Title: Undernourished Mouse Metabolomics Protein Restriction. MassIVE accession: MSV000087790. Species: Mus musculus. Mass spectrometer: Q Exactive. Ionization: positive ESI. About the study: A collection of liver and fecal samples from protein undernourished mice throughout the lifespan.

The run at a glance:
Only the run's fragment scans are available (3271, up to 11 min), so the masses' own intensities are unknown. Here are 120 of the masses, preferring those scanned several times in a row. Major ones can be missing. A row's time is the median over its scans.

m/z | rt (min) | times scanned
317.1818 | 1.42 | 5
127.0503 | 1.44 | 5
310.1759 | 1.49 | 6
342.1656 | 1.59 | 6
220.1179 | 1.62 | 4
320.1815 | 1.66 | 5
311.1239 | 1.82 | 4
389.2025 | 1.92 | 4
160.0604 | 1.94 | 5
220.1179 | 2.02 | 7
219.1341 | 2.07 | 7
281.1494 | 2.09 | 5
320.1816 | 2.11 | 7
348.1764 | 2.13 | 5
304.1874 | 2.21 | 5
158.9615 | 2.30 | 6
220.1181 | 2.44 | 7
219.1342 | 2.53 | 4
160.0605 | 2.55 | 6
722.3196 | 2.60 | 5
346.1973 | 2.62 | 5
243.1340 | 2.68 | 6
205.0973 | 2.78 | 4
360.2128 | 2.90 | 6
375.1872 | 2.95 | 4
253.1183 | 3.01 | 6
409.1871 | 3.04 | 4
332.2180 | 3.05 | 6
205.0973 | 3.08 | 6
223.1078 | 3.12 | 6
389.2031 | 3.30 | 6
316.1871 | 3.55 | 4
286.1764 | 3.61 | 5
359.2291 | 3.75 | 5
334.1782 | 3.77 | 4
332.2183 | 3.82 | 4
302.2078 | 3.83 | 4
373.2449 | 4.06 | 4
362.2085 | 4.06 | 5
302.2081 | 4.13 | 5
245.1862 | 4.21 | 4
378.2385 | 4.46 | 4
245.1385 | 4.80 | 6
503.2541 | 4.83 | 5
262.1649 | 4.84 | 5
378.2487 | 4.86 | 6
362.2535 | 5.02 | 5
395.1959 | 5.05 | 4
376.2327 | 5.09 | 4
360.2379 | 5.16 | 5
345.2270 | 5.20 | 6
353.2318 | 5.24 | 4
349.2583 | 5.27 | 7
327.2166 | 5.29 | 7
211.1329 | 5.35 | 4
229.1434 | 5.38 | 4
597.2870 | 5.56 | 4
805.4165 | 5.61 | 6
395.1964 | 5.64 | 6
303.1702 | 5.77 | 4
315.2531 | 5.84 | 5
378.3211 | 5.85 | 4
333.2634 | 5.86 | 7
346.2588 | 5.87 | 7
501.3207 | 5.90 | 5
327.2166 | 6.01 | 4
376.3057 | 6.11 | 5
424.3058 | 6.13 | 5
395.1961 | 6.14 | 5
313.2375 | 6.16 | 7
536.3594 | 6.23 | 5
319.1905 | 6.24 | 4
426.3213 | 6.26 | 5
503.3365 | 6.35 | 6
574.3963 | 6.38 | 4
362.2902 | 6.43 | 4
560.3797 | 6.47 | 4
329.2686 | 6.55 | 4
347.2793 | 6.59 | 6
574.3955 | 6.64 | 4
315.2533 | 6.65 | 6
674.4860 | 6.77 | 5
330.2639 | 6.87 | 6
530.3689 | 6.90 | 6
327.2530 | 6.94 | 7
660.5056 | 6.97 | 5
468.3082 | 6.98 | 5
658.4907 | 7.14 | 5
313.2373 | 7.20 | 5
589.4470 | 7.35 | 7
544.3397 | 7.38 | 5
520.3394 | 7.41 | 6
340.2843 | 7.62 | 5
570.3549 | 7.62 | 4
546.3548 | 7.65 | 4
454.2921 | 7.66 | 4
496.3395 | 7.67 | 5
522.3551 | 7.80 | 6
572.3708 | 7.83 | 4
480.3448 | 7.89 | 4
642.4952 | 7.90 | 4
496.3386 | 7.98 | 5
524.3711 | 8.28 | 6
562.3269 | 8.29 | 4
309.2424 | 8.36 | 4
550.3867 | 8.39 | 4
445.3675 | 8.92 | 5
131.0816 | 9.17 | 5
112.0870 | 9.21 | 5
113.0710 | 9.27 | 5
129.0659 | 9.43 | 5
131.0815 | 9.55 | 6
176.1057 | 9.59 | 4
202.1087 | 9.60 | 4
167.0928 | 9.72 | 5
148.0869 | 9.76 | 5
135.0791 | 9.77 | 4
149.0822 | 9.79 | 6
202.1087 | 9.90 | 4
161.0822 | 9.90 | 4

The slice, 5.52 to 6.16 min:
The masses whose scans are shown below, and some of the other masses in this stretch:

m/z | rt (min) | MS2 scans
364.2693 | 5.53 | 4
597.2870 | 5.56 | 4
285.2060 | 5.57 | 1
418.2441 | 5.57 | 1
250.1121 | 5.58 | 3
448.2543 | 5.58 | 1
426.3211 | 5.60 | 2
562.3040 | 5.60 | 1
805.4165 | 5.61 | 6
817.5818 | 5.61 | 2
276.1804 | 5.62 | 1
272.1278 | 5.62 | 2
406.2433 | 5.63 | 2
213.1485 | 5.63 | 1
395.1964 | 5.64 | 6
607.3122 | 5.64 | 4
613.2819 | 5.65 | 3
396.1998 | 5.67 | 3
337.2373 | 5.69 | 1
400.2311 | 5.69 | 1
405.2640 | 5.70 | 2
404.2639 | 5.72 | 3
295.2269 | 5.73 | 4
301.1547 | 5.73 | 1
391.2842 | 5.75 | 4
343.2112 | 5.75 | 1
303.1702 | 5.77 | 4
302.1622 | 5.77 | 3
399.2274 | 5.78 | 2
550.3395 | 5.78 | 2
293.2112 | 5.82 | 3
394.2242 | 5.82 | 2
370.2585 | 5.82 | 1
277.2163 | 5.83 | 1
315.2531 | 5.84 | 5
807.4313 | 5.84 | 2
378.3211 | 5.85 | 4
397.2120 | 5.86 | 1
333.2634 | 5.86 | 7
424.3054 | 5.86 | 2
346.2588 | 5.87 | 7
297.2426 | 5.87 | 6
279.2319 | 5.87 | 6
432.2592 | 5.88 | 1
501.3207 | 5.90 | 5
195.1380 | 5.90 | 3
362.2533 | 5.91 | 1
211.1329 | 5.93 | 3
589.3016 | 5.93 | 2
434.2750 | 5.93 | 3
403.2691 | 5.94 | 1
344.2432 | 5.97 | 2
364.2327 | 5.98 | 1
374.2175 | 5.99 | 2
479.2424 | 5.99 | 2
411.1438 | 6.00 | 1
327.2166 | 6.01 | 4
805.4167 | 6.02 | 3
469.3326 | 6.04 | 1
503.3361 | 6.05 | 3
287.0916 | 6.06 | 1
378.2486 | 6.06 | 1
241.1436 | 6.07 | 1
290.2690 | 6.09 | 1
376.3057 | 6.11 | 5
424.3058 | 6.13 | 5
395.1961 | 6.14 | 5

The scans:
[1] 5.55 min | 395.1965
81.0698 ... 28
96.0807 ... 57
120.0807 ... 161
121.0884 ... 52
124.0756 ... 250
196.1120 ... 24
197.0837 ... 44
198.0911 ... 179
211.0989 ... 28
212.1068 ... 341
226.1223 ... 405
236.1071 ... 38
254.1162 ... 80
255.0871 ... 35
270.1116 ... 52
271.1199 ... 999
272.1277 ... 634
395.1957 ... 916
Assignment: C23H27N2O4+; most likely C23H26N2O4 as [M+H]+. No structure assigned. This scan alone may not settle the call.
Peak assignments:
- 395.1957 C23H27N2O4+ precursor
- 272.1277 C16H18NO3+
- 271.1199 C16H17NO3+•
- 270.1116 C16H16NO3+
- 226.1223 C15H16NO+
- 212.1068 C14H14NO+
- 198.0911 C13H12NO+
- 124.0756 C7H10NO+
- 120.0807 C8H10N+
- 96.0807 C6H10N+

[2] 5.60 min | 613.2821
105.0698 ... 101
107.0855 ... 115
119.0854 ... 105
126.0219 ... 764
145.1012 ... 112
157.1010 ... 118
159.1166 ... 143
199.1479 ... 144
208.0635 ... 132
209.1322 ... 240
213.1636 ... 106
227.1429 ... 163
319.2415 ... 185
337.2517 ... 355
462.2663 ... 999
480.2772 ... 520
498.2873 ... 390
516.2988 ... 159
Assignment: Ion formula C26H49N2O10S2+; adduct and structure open. Class: Steroids and steroid derivatives.
Peak assignments:
- 516.2988 C26H46NO7S+
- 227.1429 C16H19O+
- 213.1636 C16H21+
- 208.0635 C7H14NO4S+
- 199.1479 C15H19+
- 159.1166 C12H15+
- 157.1010 C12H13+
- 145.1012 C11H13+
- 126.0219 C2H8NO3S+
- 119.0854 C9H11+
- 107.0855 C8H11+
- 105.0698 C8H9+

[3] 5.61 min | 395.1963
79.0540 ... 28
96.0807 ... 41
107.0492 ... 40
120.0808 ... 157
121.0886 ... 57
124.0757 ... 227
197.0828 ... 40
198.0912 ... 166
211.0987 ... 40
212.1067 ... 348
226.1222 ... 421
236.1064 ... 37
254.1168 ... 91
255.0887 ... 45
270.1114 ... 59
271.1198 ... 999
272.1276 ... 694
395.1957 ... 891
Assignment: Ion formula probably C23H27N2O4+. The call may need more than this one scan.
Peak assignments:
- 395.1957 C23H27N2O4+ precursor
- 272.1276 C16H18NO3+
- 271.1198 C16H17NO3+•
- 270.1114 C16H16NO3+
- 254.1168 C16H16NO2+
- 226.1222 C15H16NO+
- 212.1067 C14H14NO+
- 198.0912 C13H12NO+
- 124.0757 C7H10NO+
- 120.0808 C8H10N+
- 96.0807 C6H10N+

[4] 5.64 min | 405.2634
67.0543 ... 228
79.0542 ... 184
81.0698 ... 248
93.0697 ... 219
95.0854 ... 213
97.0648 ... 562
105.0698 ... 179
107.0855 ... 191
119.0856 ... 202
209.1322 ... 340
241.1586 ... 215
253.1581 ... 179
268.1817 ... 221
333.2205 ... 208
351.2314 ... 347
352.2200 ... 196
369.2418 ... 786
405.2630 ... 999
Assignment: Ion formula C24H37O5+; adduct and structure open. This scan alone may not settle the call.
Possible structures (probability):
- 7alpha,12alpha-dihydroxy-3-oxochol-4-en-24-oate, CC(CCC(=O)O)C1CCC2C3C(O)CC4=CC(=O)CCC4(C)C3CC(O)C12C as [M+H]+ (0.06)
- 3alpha,12alpha-Dihydroxy-6-oxo-5beta-chol-7-en-24-oic Acid, CC(CCC(=O)O)C1CCC2C3=CC(=O)C4CC(O)CCC4(C)C3CC(O)C21C as [M+H]+ (0.06)
- 2beta,3beta-Dihydroxy-6-oxo-5alpha-chol-7-en-24-oic acid, CC(CCC(=O)O)C1CCC2C3=CC(=O)C4CC(O)C(O)CC4(C)C3CCC21C as [M+H]+ (0.04)
- CC(CCC(=O)O)C1CCC2C3C(CC(O)C12C)C1(C)CCC(O)(O)CC1CC3(O)O as [M+H-2H2O]+ (0.04)
- CC(CCC(=O)O)C1CC(=O)C2=C3CCC4CC(O)CCC4(C)C3CC(O)C21C as [M+H]+ (0.04)
- something else (0.76)
Peak assignments:
- 405.2630 C24H37O5+ precursor
- 369.2418 C24H33O3+
- 351.2314 C24H31O2+
- 333.2205 C24H29O+
- 268.1817 C19H24O+•
- 241.1586 C17H21O+
- 209.1322 C16H17+
- 119.0856 C9H11+
- 107.0855 C8H11+
- 105.0698 C8H9+
- 97.0648 C6H9O+
- 95.0854 C7H11+
- 93.0697 C7H9+
- 81.0698 C6H9+
- 79.0542 C6H7+
- 67.0543 C5H7+

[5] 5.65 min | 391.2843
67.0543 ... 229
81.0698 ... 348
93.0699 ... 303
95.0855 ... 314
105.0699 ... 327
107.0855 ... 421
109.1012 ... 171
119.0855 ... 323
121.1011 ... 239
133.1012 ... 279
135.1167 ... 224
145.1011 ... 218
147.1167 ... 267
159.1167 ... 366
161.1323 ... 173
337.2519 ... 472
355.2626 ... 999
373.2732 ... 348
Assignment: C24H39O4+; most likely C24H38O4 as [M+H]+. No structure assigned.
Peak assignments:
- 373.2732 C24H37O3+
- 355.2626 C24H35O2+
- 337.2519 C24H33O+
- 161.1323 C12H17+
- 159.1167 C12H15+
- 147.1167 C11H15+
- 145.1011 C11H13+
- 135.1167 C10H15+
- 133.1012 C10H13+
- 121.1011 C9H13+
- 119.0855 C9H11+
- 109.1012 C8H13+
- 107.0855 C8H11+
- 105.0699 C8H9+
- 95.0855 C7H11+
- 93.0699 C7H9+
- 81.0698 C6H9+
- 67.0543 C5H7+

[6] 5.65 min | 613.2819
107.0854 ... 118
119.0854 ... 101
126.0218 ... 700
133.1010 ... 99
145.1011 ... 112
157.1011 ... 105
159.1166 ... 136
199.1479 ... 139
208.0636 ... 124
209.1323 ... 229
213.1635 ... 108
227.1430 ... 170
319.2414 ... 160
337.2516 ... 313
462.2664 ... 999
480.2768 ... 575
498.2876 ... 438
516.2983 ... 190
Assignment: Ion formula C26H49N2O10S2+; adduct and structure open.
Peak assignments:
- 516.2983 C26H46NO7S+
- 227.1430 C16H19O+
- 213.1635 C16H21+
- 208.0636 C7H14NO4S+
- 199.1479 C15H19+
- 159.1166 C12H15+
- 157.1011 C12H13+
- 145.1011 C11H13+
- 133.1010 C10H13+
- 126.0218 C2H8NO3S+
- 119.0854 C9H11+
- 107.0854 C8H11+

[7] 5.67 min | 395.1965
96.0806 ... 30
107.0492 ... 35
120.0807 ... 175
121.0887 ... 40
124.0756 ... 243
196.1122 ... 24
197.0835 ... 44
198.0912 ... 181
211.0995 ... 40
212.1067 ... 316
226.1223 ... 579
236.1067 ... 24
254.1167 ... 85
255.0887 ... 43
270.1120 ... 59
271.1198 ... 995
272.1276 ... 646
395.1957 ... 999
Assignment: C23H27N2O4+; most likely C23H26N2O4 as [M+H]+. No structure assigned. This scan alone may not settle the call.
Peak assignments:
- 395.1957 C23H27N2O4+ precursor
- 272.1276 C16H18NO3+
- 271.1198 C16H17NO3+•
- 270.1120 C16H16NO3+
- 254.1167 C16H16NO2+
- 226.1223 C15H16NO+
- 212.1067 C14H14NO+
- 198.0912 C13H12NO+
- 124.0756 C7H10NO+
- 120.0807 C8H10N+

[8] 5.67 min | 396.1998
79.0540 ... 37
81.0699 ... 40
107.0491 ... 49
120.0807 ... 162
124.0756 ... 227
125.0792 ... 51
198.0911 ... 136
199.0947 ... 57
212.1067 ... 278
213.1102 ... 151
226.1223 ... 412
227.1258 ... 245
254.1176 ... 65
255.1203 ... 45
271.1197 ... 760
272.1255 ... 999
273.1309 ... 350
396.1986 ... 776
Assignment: Ion formula probably C23H27N2O4+. The selected precursor is its M+1 isotope peak.

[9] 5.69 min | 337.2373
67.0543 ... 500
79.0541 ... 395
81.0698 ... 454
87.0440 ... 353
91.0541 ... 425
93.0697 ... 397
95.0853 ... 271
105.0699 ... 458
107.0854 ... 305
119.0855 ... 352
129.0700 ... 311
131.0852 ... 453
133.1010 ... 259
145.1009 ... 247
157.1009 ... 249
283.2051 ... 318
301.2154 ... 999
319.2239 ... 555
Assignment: Ion formula C20H33O4+; adduct and structure open.
Peak assignments:
- 301.2154 C20H29O2+
- 283.2051 C20H27O+
- 157.1009 C12H13+
- 145.1009 C11H13+
- 133.1010 C10H13+
- 131.0852 C10H11+
- 129.0700 C10H9+
- 119.0855 C9H11+
- 107.0854 C8H11+
- 105.0699 C8H9+
- 95.0853 C7H11+
- 93.0697 C7H9+
- 91.0541 C7H7+
- 87.0440 C4H7O2+
- 81.0698 C6H9+
- 79.0541 C6H7+
- 67.0543 C5H7+

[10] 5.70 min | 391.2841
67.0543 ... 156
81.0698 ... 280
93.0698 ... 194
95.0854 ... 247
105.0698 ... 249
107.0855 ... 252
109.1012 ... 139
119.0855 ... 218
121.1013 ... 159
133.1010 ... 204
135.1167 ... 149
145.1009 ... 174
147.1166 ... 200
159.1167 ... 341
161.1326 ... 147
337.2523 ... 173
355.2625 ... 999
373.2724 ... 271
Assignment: C24H39O4+; most likely C24H38O4 as [M+H]+. No structure assigned. Class: Steroids and steroid derivatives.
Possible structures for C24H38O4 [M+H]+ (probability):
- CC(CCC(=O)O)C1CCC2C3CC(=O)C4CC(O)CCC4(C)C3CCC12C (0.09)
- 3beta,7beta-Dihydroxychol-5-en-24-oic Acid, CC(CCC(=O)O)C1CCC2C3C(O)C=C4CC(O)CCC4(C)C3CCC12C (0.05)
- something else (0.86)
Peak assignments:
- 373.2724 C24H37O3+
- 355.2625 C24H35O2+
- 337.2523 C24H33O+
- 161.1326 C12H17+
- 159.1167 C12H15+
- 147.1166 C11H15+
- 145.1009 C11H13+
- 135.1167 C10H15+
- 133.1010 C10H13+
- 121.1013 C9H13+
- 119.0855 C9H11+
- 109.1012 C8H13+
- 107.0855 C8H11+
- 105.0698 C8H9+
- 95.0854 C7H11+
- 93.0698 C7H9+
- 81.0698 C6H9+
- 67.0543 C5H7+

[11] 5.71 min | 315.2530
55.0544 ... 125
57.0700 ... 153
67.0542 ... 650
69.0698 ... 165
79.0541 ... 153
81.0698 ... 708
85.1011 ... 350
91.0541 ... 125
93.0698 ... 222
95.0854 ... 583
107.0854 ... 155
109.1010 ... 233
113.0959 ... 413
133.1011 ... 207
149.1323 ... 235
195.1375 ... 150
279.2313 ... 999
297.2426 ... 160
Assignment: C18H35O4+; most likely C18H34O4 as [M+H]+. No structure assigned.
Peak assignments:
- 297.2426 C18H33O3+
- 279.2313 C18H31O2+
- 149.1323 C11H17+
- 133.1011 C10H13+
- 113.0959 C7H13O+
- 109.1010 C8H13+
- 107.0854 C8H11+
- 95.0854 C7H11+
- 93.0698 C7H9+
- 91.0541 C7H7+
- 85.1011 C6H13+
- 81.0698 C6H9+
- 79.0541 C6H7+
- 69.0698 C5H9+
- 67.0542 C5H7+
- 57.0700 C4H9+
- 55.0544 C4H7+

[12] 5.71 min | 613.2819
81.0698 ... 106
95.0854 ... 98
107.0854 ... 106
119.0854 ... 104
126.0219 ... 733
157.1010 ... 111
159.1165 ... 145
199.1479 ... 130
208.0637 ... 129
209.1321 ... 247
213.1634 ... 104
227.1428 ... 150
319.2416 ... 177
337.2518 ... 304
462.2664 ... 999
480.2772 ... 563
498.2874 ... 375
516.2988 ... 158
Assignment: Ion formula C26H49N2O10S2+; adduct and structure open. Class: Steroids and steroid derivatives.
Peak assignments:
- 516.2988 C26H46NO7S+
- 227.1428 C16H19O+
- 213.1634 C16H21+
- 208.0637 C7H14NO4S+
- 199.1479 C15H19+
- 159.1165 C12H15+
- 157.1010 C12H13+
- 126.0219 C2H8NO3S+
- 119.0854 C9H11+
- 107.0854 C8H11+
- 95.0854 C7H11+
- 81.0698 C6H9+

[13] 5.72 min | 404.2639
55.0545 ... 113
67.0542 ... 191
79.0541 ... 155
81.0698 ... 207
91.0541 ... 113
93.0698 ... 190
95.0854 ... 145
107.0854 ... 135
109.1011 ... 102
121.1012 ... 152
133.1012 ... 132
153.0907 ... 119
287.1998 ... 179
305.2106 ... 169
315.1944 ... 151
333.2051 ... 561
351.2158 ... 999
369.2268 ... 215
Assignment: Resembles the [M+NH4]+ spectrum of alprostadil (CCCCCC(O)C=CC1C(O)CC(=O)C1CCCCCCC(=O)O, m/z 372.2744); the precursor differs by +O2. Formula C20H34O7, [M+NH4]+. Treat the relationship as a lead only.
Peak assignments:
- 369.2268 C20H33O6+
- 351.2158 C20H31O5+
- 333.2051 C20H29O4+
- 315.1944 C20H27O3+
- 305.2106 C19H29O3+
- 287.1998 C19H27O2+
- 153.0907 C9H13O2+
- 133.1012 C10H13+
- 121.1012 C9H13+
- 109.1011 C8H13+
- 95.0854 C7H11+
- 93.0698 C7H9+
- 91.0541 C7H7+
- 81.0698 C6H9+
- 79.0541 C6H7+
- 67.0542 C5H7+
- 55.0545 C4H7+

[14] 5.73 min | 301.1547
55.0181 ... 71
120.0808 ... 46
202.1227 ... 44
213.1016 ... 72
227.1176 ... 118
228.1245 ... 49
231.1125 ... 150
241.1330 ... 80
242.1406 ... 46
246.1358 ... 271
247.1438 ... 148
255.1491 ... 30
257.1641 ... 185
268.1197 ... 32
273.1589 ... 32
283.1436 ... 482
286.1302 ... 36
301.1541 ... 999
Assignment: C17H21N2O3+; most likely C17H20N2O3 as [M+H]+. No structure assigned.
Possible structures for C17H20N2O3 [M+H]+ (probability):
- C=CC1=C(C)C(=O)NC1=CC1=NC(C)C(CCC(=O)O)=C1C (0.17)
- C=CC1=C(C)C(=Cc2[nH]c(C)c(CCC(=O)O)c2C)NC1=O (0.06)
- something else (0.77)
Peak assignments:
- 301.1541 C17H21N2O3+ precursor
- 283.1436 C17H19N2O2+
- 273.1589 C16H21N2O2+
- 257.1641 C16H21N2O+
- 255.1491 C16H19N2O+
- 247.1438 C14H19N2O2+
- 246.1358 C14H18N2O2+•
- 241.1330 C15H17N2O+
- 231.1125 C13H15N2O2+
- 227.1176 C14H15N2O+
- 213.1016 C13H13N2O+
- 202.1227 C13H16NO+
- 120.0808 C8H10N+
- 55.0181 C3H3O+

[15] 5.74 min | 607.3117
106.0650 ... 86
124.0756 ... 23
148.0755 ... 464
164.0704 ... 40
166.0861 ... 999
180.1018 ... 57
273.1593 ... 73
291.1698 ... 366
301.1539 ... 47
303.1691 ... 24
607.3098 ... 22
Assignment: Ion formula C33H43N4O7+; adduct and structure open.
Peak assignments:
- 607.3098 C33H43N4O7+ precursor
- 301.1539 C17H21N2O3+
- 291.1698 C16H23N2O3+
- 273.1593 C16H21N2O2+
- 180.1018 C10H14NO2+
- 166.0861 C9H12NO2+
- 164.0704 C9H10NO2+
- 148.0755 C9H10NO+
- 106.0650 C7H8N+

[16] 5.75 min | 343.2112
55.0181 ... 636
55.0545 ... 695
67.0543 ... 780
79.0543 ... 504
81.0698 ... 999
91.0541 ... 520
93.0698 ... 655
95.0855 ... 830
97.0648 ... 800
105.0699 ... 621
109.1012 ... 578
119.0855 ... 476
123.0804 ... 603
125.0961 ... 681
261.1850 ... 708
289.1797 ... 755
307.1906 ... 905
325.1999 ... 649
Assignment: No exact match. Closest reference: FA 18:2;O3 ([M+H-H2O]+ 311.2217), shifted by +31.9898 (+O2). Ion formula C18H31O6+. Suggests two more oxygens. Treat the relationship as a lead only.
Peak assignments:
- 325.1999 C18H29O5+
- 307.1906 C18H27O4+
- 289.1797 C18H25O3+
- 261.1850 C17H25O2+
- 125.0961 C8H13O+
- 123.0804 C8H11O+
- 119.0855 C9H11+
- 109.1012 C8H13+
- 105.0699 C8H9+
- 97.0648 C6H9O+
- 95.0855 C7H11+
- 93.0698 C7H9+
- 91.0541 C7H7+
- 81.0698 C6H9+
- 79.0543 C6H7+
- 67.0543 C5H7+
- 55.0545 C4H7+

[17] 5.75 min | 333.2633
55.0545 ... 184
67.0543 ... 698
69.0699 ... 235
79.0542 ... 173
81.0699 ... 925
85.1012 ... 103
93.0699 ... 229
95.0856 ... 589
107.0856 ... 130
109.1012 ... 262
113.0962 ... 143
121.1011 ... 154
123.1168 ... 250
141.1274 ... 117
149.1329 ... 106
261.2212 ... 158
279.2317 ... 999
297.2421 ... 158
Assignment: C18H37O5+; most likely C18H36O5 as [M+H]+. No structure assigned. Class: Fatty Acyls.
Possible structures for C18H36O5 [M+H]+ (probability):
- CCCCCC(O)C(O)CC(O)CCCCCCCCC(=O)O (in silico) (0.05)
- 9,10,13-trihydroxystearic acid, CCCCCC(O)CCC(O)C(O)CCCCCCCC(=O)O (0.04)
- 9,12,13-trihydroxyoctadecanoic acid, CCCCCC(O)C(O)CCC(O)CCCCCCCC(=O)O (in silico) (0.03)
- something else (0.88)
Peak assignments:
- 297.2421 C18H33O3+
- 279.2317 C18H31O2+
- 261.2212 C18H29O+
- 149.1329 C11H17+
- 141.1274 C9H17O+
- 123.1168 C9H15+
- 121.1011 C9H13+
- 113.0962 C7H13O+
- 109.1012 C8H13+
- 107.0856 C8H11+
- 95.0856 C7H11+
- 93.0699 C7H9+
- 85.1012 C6H13+
- 81.0699 C6H9+
- 79.0542 C6H7+
- 69.0699 C5H9+
- 67.0543 C5H7+
- 55.0545 C4H7+

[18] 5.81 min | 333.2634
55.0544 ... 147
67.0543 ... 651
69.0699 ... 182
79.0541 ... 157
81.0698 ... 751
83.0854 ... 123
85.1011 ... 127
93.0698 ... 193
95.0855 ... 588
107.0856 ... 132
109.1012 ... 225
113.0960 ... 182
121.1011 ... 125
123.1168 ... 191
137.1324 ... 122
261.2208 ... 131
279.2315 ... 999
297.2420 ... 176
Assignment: C18H37O5+; most likely C18H36O5 as [M+H]+. No structure assigned. Class: Fatty Acyls.
Possible structures for C18H36O5 [M+H]+ (probability):
- CCCCCC(O)C(O)CC(O)CCCCCCCCC(=O)O (in silico) (0.05)
- 9,10,13-trihydroxystearic acid, CCCCCC(O)CCC(O)C(O)CCCCCCCC(=O)O (0.04)
- 9,12,13-trihydroxyoctadecanoic acid, CCCCCC(O)C(O)CCC(O)CCCCCCCC(=O)O (in silico) (0.03)
- something else (0.88)
Peak assignments:
- 297.2420 C18H33O3+
- 279.2315 C18H31O2+
- 261.2208 C18H29O+
- 137.1324 C10H17+
- 123.1168 C9H15+
- 121.1011 C9H13+
- 113.0960 C7H13O+
- 109.1012 C8H13+
- 107.0856 C8H11+
- 95.0855 C7H11+
- 93.0698 C7H9+
- 85.1011 C6H13+
- 83.0854 C6H11+
- 81.0698 C6H9+
- 79.0541 C6H7+
- 69.0699 C5H9+
- 67.0543 C5H7+
- 55.0544 C4H7+

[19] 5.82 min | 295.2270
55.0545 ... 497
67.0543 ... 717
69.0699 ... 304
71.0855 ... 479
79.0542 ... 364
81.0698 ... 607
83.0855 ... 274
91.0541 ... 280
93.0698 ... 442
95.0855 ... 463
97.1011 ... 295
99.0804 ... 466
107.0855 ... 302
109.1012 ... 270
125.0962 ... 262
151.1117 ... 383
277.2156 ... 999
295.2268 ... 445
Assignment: Ion formula C18H31O3+; adduct and structure open.
Peak assignments:
- 295.2268 C18H31O3+ precursor
- 277.2156 C18H29O2+
- 151.1117 C10H15O+
- 125.0962 C8H13O+
- 109.1012 C8H13+
- 107.0855 C8H11+
- 99.0804 C6H11O+
- 97.1011 C7H13+
- 95.0855 C7H11+
- 93.0698 C7H9+
- 91.0541 C7H7+
- 83.0855 C6H11+
- 81.0698 C6H9+
- 79.0542 C6H7+
- 71.0855 C5H11+
- 69.0699 C5H9+
- 67.0543 C5H7+
- 55.0545 C4H7+

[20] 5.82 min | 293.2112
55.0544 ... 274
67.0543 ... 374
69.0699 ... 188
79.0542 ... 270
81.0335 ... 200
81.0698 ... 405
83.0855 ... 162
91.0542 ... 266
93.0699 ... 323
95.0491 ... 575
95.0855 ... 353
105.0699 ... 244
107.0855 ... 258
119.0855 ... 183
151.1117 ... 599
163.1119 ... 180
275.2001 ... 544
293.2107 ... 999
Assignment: Ion formula C18H29O3+; adduct and structure open.
Peak assignments:
- 293.2107 C18H29O3+ precursor
- 275.2001 C18H27O2+
- 163.1119 C11H15O+
- 151.1117 C10H15O+
- 119.0855 C9H11+
- 107.0855 C8H11+
- 105.0699 C8H9+
- 95.0855 C7H11+
- 95.0491 C6H7O+
- 93.0699 C7H9+
- 91.0542 C7H7+
- 83.0855 C6H11+
- 81.0698 C6H9+
- 81.0335 C5H5O+
- 79.0542 C6H7+
- 69.0699 C5H9+
- 67.0543 C5H7+
- 55.0544 C4H7+

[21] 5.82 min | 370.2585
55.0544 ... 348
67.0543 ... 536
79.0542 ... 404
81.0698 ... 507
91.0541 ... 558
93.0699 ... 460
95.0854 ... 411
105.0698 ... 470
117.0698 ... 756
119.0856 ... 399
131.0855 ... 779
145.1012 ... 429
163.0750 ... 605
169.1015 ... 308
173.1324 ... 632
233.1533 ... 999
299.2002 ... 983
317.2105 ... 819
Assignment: Ion formula C20H36NO5+; adduct and structure open. Class: Fatty Acyls.
Peak assignments:
- 317.2105 C20H29O3+
- 299.2002 C20H27O2+
- 173.1324 C13H17+
- 169.1015 C13H13+
- 163.0750 C10H11O2+
- 145.1012 C11H13+
- 131.0855 C10H11+
- 119.0856 C9H11+
- 117.0698 C9H9+
- 105.0698 C8H9+
- 95.0854 C7H11+
- 93.0699 C7H9+
- 91.0541 C7H7+
- 81.0698 C6H9+
- 79.0542 C6H7+
- 67.0543 C5H7+
- 55.0544 C4H7+

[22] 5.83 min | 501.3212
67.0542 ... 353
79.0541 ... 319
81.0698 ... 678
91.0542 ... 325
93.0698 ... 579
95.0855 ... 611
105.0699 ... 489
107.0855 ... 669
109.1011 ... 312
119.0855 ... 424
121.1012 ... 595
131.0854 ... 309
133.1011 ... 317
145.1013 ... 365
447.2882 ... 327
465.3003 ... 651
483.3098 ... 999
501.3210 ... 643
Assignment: Ion formula C30H45O6+; adduct and structure open.
Peak assignments:
- 501.3210 C30H45O6+ precursor
- 483.3098 C30H43O5+
- 465.3003 C30H41O4+
- 447.2882 C30H39O3+
- 145.1013 C11H13+
- 133.1011 C10H13+
- 131.0854 C10H11+
- 121.1012 C9H13+
- 119.0855 C9H11+
- 109.1011 C8H13+
- 107.0855 C8H11+
- 105.0699 C8H9+
- 95.0855 C7H11+
- 93.0698 C7H9+
- 91.0542 C7H7+
- 81.0698 C6H9+
- 79.0541 C6H7+
- 67.0542 C5H7+

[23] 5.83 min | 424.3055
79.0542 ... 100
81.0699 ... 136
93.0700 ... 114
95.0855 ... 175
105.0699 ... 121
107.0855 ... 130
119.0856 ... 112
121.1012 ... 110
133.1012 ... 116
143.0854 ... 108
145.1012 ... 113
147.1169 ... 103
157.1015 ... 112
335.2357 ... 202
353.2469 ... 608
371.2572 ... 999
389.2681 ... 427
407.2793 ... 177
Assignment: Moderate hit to 3-Dehydrocholic acid, CC(CCC(=O)O)C1CCC2C3C(O)CC4CC(=O)CCC4(C)C3CC(O)C12C; C24H38O5 as [M+NH4]+. The formula is firmer than the structure.
Peak assignments:
- 371.2572 C24H35O3+
- 353.2469 C24H33O2+
- 335.2357 C24H31O+
- 157.1015 C12H13+
- 147.1169 C11H15+
- 145.1012 C11H13+
- 143.0854 C11H11+
- 133.1012 C10H13+
- 121.1012 C9H13+
- 119.0856 C9H11+
- 107.0855 C8H11+
- 105.0699 C8H9+
- 95.0855 C7H11+
- 93.0700 C7H9+
- 81.0699 C6H9+
- 79.0542 C6H7+

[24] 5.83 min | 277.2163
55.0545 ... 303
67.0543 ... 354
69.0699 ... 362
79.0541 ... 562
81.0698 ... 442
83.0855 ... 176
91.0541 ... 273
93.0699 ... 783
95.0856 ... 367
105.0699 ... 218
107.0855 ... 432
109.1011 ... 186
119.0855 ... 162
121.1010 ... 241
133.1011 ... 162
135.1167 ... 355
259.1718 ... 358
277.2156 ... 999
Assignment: Ion formula C18H29O2+; adduct and structure open.
Peak assignments:
- 277.2156 C18H29O2+ precursor
- 135.1167 C10H15+
- 133.1011 C10H13+
- 121.1010 C9H13+
- 119.0855 C9H11+
- 109.1011 C8H13+
- 107.0855 C8H11+
- 105.0699 C8H9+
- 95.0856 C7H11+
- 93.0699 C7H9+
- 91.0541 C7H7+
- 83.0855 C6H11+
- 81.0698 C6H9+
- 79.0541 C6H7+
- 69.0699 C5H9+
- 67.0543 C5H7+
- 55.0545 C4H7+

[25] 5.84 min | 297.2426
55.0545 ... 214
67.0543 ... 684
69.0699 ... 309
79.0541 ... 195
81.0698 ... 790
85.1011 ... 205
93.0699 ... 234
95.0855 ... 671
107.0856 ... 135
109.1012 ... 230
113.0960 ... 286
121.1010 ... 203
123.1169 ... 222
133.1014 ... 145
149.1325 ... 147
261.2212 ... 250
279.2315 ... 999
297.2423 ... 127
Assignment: Elutes with scan 11, and the two masses fit one molecule, C18H34O4, as [M+H]+ there and [M+H-H2O]+ here. The ion is then C18H33O3+.
Peak assignments:
- 297.2423 C18H33O3+ precursor
- 279.2315 C18H31O2+
- 261.2212 C18H29O+
- 149.1325 C11H17+
- 133.1014 C10H13+
- 123.1169 C9H15+
- 121.1010 C9H13+
- 113.0960 C7H13O+
- 109.1012 C8H13+
- 107.0856 C8H11+
- 95.0855 C7H11+
- 93.0699 C7H9+
- 85.1011 C6H13+
- 81.0698 C6H9+
- 79.0541 C6H7+
- 69.0699 C5H9+
- 67.0543 C5H7+
- 55.0545 C4H7+

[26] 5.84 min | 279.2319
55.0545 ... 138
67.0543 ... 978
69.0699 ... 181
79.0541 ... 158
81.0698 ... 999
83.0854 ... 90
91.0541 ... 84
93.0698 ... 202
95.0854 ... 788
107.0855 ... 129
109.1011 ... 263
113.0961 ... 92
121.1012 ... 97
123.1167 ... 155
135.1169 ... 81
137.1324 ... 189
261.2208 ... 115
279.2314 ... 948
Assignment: Ion formula C18H31O2+; adduct and structure open.
Peak assignments:
- 279.2314 C18H31O2+ precursor
- 261.2208 C18H29O+
- 137.1324 C10H17+
- 135.1169 C10H15+
- 123.1167 C9H15+
- 121.1012 C9H13+
- 113.0961 C7H13O+
- 109.1011 C8H13+
- 107.0855 C8H11+
- 95.0854 C7H11+
- 93.0698 C7H9+
- 91.0541 C7H7+
- 83.0854 C6H11+
- 81.0698 C6H9+
- 79.0541 C6H7+
- 69.0699 C5H9+
- 67.0543 C5H7+
- 55.0545 C4H7+

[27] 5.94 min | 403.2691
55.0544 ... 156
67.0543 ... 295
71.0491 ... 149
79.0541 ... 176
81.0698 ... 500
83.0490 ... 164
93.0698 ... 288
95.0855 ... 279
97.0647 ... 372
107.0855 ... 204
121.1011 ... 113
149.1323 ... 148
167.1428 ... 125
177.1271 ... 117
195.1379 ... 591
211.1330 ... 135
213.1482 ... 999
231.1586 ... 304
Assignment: Ion formula probably C21H39O7+.
Peak assignments:
- 231.1586 C12H23O4+
- 213.1482 C12H21O3+
- 211.1330 C12H19O3+
- 195.1379 C12H19O2+
- 177.1271 C12H17O+
- 167.1428 C11H19O+
- 149.1323 C11H17+
- 121.1011 C9H13+
- 107.0855 C8H11+
- 97.0647 C6H9O+
- 95.0855 C7H11+
- 93.0698 C7H9+
- 83.0490 C5H7O+
- 81.0698 C6H9+
- 79.0541 C6H7+
- 71.0491 C4H7O+
- 67.0543 C5H7+
- 55.0544 C4H7+

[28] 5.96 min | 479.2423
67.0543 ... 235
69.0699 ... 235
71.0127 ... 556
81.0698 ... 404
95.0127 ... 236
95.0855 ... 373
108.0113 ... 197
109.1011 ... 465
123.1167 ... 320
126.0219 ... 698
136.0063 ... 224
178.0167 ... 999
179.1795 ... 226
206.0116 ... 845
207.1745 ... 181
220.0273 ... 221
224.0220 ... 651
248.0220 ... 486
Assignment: Ranked ion formulas (unconfirmed): C21H39N2O8S+ 0.64. If C21H39N2O8S+: assigned product ions: 248.0220 C8H10NO6S+, 224.0220 C6H10NO6S+, 220.0273 C7H10NO5S+, 207.1745 C14H23O+, 206.0116 C6H8NO5S+, 179.1795 C13H23+, 178.0167 C5H8NO4S+, 136.0063 C3H6NO3S+, 126.0219 C2H8NO3S+, 123.1167 C9H15+, 109.1011 C8H13+, 108.0113 C2H6NO2S+, 95.0855 C7H11+, 95.0127 C5H3O2+, 81.0698 C6H9+, 71.0127 C3H3O2+, 69.0699 C5H9+, 67.0543 C5H7+.

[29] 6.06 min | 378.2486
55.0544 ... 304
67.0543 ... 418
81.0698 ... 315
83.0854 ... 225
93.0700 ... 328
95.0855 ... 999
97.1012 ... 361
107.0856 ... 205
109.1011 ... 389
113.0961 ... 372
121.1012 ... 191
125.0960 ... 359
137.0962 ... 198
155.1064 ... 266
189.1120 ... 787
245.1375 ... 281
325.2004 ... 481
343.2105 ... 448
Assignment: Neutral losses: H2O + NH3 to 343.2105. Ranked ion formulas (unconfirmed): C18H36NO7+ 0.90. Top candidate: [M+NH4]+ of C18H32O7. If C18H36NO7+: fragments: 343.2105 C18H31O6+, 325.2004 C18H29O5+, 245.1375 C12H21O5+, 189.1120 C9H17O4+, 155.1064 C9H15O2+, 137.0962 C9H13O+, 125.0960 C8H13O+, 121.1012 C9H13+, 113.0961 C7H13O+, 109.1011 C8H13+, 107.0856 C8H11+, 97.1012 C7H13+, 95.0855 C7H11+, 93.0700 C7H9+, 83.0854 C6H11+, 81.0698 C6H9+, 67.0543 C5H7+, 55.0544 C4H7+.

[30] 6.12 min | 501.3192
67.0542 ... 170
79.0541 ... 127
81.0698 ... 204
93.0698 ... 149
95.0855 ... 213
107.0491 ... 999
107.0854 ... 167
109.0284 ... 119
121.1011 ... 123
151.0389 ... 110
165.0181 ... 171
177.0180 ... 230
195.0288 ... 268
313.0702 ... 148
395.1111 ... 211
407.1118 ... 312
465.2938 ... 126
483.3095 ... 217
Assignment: Ion formula probably C30H45O6+. This scan alone may not settle the call.
Peak assignments:
- 483.3095 C30H43O5+
- 195.0288 C9H7O5+
- 177.0180 C9H5O4+
- 165.0181 C8H5O4+
- 151.0389 C8H7O3+
- 121.1011 C9H13+
- 109.0284 C6H5O2+
- 107.0854 C8H11+
- 107.0491 C7H7O+
- 95.0855 C7H11+
- 93.0698 C7H9+
- 81.0698 C6H9+
- 79.0541 C6H7+
- 67.0542 C5H7+

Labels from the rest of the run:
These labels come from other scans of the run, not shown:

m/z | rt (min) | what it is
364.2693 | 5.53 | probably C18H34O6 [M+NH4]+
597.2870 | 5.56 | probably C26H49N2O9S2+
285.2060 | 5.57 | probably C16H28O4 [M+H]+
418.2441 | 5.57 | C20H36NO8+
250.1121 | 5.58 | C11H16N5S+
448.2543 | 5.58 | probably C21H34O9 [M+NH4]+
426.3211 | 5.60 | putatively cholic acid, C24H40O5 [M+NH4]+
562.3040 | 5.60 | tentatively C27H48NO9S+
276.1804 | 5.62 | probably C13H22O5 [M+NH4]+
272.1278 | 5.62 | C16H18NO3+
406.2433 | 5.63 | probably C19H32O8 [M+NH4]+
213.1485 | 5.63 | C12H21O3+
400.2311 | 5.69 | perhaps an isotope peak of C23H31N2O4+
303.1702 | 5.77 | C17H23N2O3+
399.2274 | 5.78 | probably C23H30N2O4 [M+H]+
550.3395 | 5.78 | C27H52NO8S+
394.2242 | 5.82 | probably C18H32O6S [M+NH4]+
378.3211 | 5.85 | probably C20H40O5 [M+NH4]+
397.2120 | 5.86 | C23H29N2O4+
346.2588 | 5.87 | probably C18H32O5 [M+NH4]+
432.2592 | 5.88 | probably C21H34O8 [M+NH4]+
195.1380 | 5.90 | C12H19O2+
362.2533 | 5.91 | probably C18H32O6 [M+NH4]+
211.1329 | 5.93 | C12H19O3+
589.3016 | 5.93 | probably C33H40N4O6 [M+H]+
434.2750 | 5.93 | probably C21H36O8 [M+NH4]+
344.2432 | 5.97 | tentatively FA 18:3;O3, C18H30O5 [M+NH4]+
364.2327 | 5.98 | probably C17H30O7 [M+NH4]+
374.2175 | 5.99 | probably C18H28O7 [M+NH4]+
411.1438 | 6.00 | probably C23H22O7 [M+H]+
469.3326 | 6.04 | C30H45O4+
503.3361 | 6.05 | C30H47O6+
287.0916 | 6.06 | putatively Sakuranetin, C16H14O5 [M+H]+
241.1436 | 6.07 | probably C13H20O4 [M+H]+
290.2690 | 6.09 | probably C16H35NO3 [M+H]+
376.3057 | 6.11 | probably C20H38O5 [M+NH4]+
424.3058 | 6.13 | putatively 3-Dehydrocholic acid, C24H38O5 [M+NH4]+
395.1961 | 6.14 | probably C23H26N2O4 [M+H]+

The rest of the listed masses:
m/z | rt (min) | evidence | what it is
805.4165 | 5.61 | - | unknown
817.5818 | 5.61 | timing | probably [2M+H]+ of the molecule that gives 426.3211 (putatively cholic acid)
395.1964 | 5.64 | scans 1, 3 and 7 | probably C23H26N2O4 [M+H]+
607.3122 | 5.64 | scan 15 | C33H43N4O7+
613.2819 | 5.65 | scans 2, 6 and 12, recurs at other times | C26H49N2O10S2+ (perhaps background, or a peak's tail)
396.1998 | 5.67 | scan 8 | perhaps an isotope peak of C23H27N2O4+
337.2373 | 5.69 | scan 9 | C20H33O4+
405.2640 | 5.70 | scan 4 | probably C24H37O5+
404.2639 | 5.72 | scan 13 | probably C20H34O7 [M+NH4]+
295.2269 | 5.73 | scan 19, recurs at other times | C18H31O3+ (perhaps background, or a peak's tail)
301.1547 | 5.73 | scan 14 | probably C17H20N2O3 [M+H]+
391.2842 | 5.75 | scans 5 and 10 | probably C24H38O4 [M+H]+
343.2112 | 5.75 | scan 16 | C18H31O6+
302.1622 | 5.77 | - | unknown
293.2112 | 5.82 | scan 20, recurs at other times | C18H29O3+ (perhaps background, or a peak's tail)
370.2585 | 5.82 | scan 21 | C20H36NO5+
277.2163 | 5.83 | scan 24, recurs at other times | C18H29O2+ (perhaps background, or a peak's tail)
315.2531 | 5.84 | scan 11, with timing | probably [M+H-H2O]+ of the molecule that gives 333.2634 (C18H36O5)
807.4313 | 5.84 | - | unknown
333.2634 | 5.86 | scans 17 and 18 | probably C18H36O5 [M+H]+
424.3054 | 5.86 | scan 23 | tentatively 3-Dehydrocholic acid or an isomer, C24H38O5 [M+NH4]+
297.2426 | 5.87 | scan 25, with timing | probably [M+H-2H2O]+ of the molecule that gives 333.2634 (C18H36O5)
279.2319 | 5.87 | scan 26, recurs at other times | C18H31O2+ (perhaps background, or a peak's tail)
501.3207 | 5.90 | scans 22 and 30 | C30H45O6+
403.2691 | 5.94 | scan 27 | tentatively C21H39O7+
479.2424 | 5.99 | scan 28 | unknown
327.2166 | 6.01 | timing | probably [M+H]+ of the molecule that gives 344.2432 (tentatively FA 18:3;O3)
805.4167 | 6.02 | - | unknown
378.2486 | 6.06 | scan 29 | unknown

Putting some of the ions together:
- At 5.60 min, 2 masses probably come from one molecule, putatively cholic acid (C24H40O5): 426.3211 [M+NH4]+ and 817.5818 [2M+H]+.
- At 5.86 min, 3 masses probably come from one molecule, C18H36O5: 333.2634 [M+H]+, 315.2531 [M+H-H2O]+ and 297.2426 [M+H-2H2O]+.
- At 5.97 min, 2 masses probably come from one molecule, tentatively FA 18:3;O3 (C18H30O5): 344.2432 [M+NH4]+ and 327.2166 [M+H]+.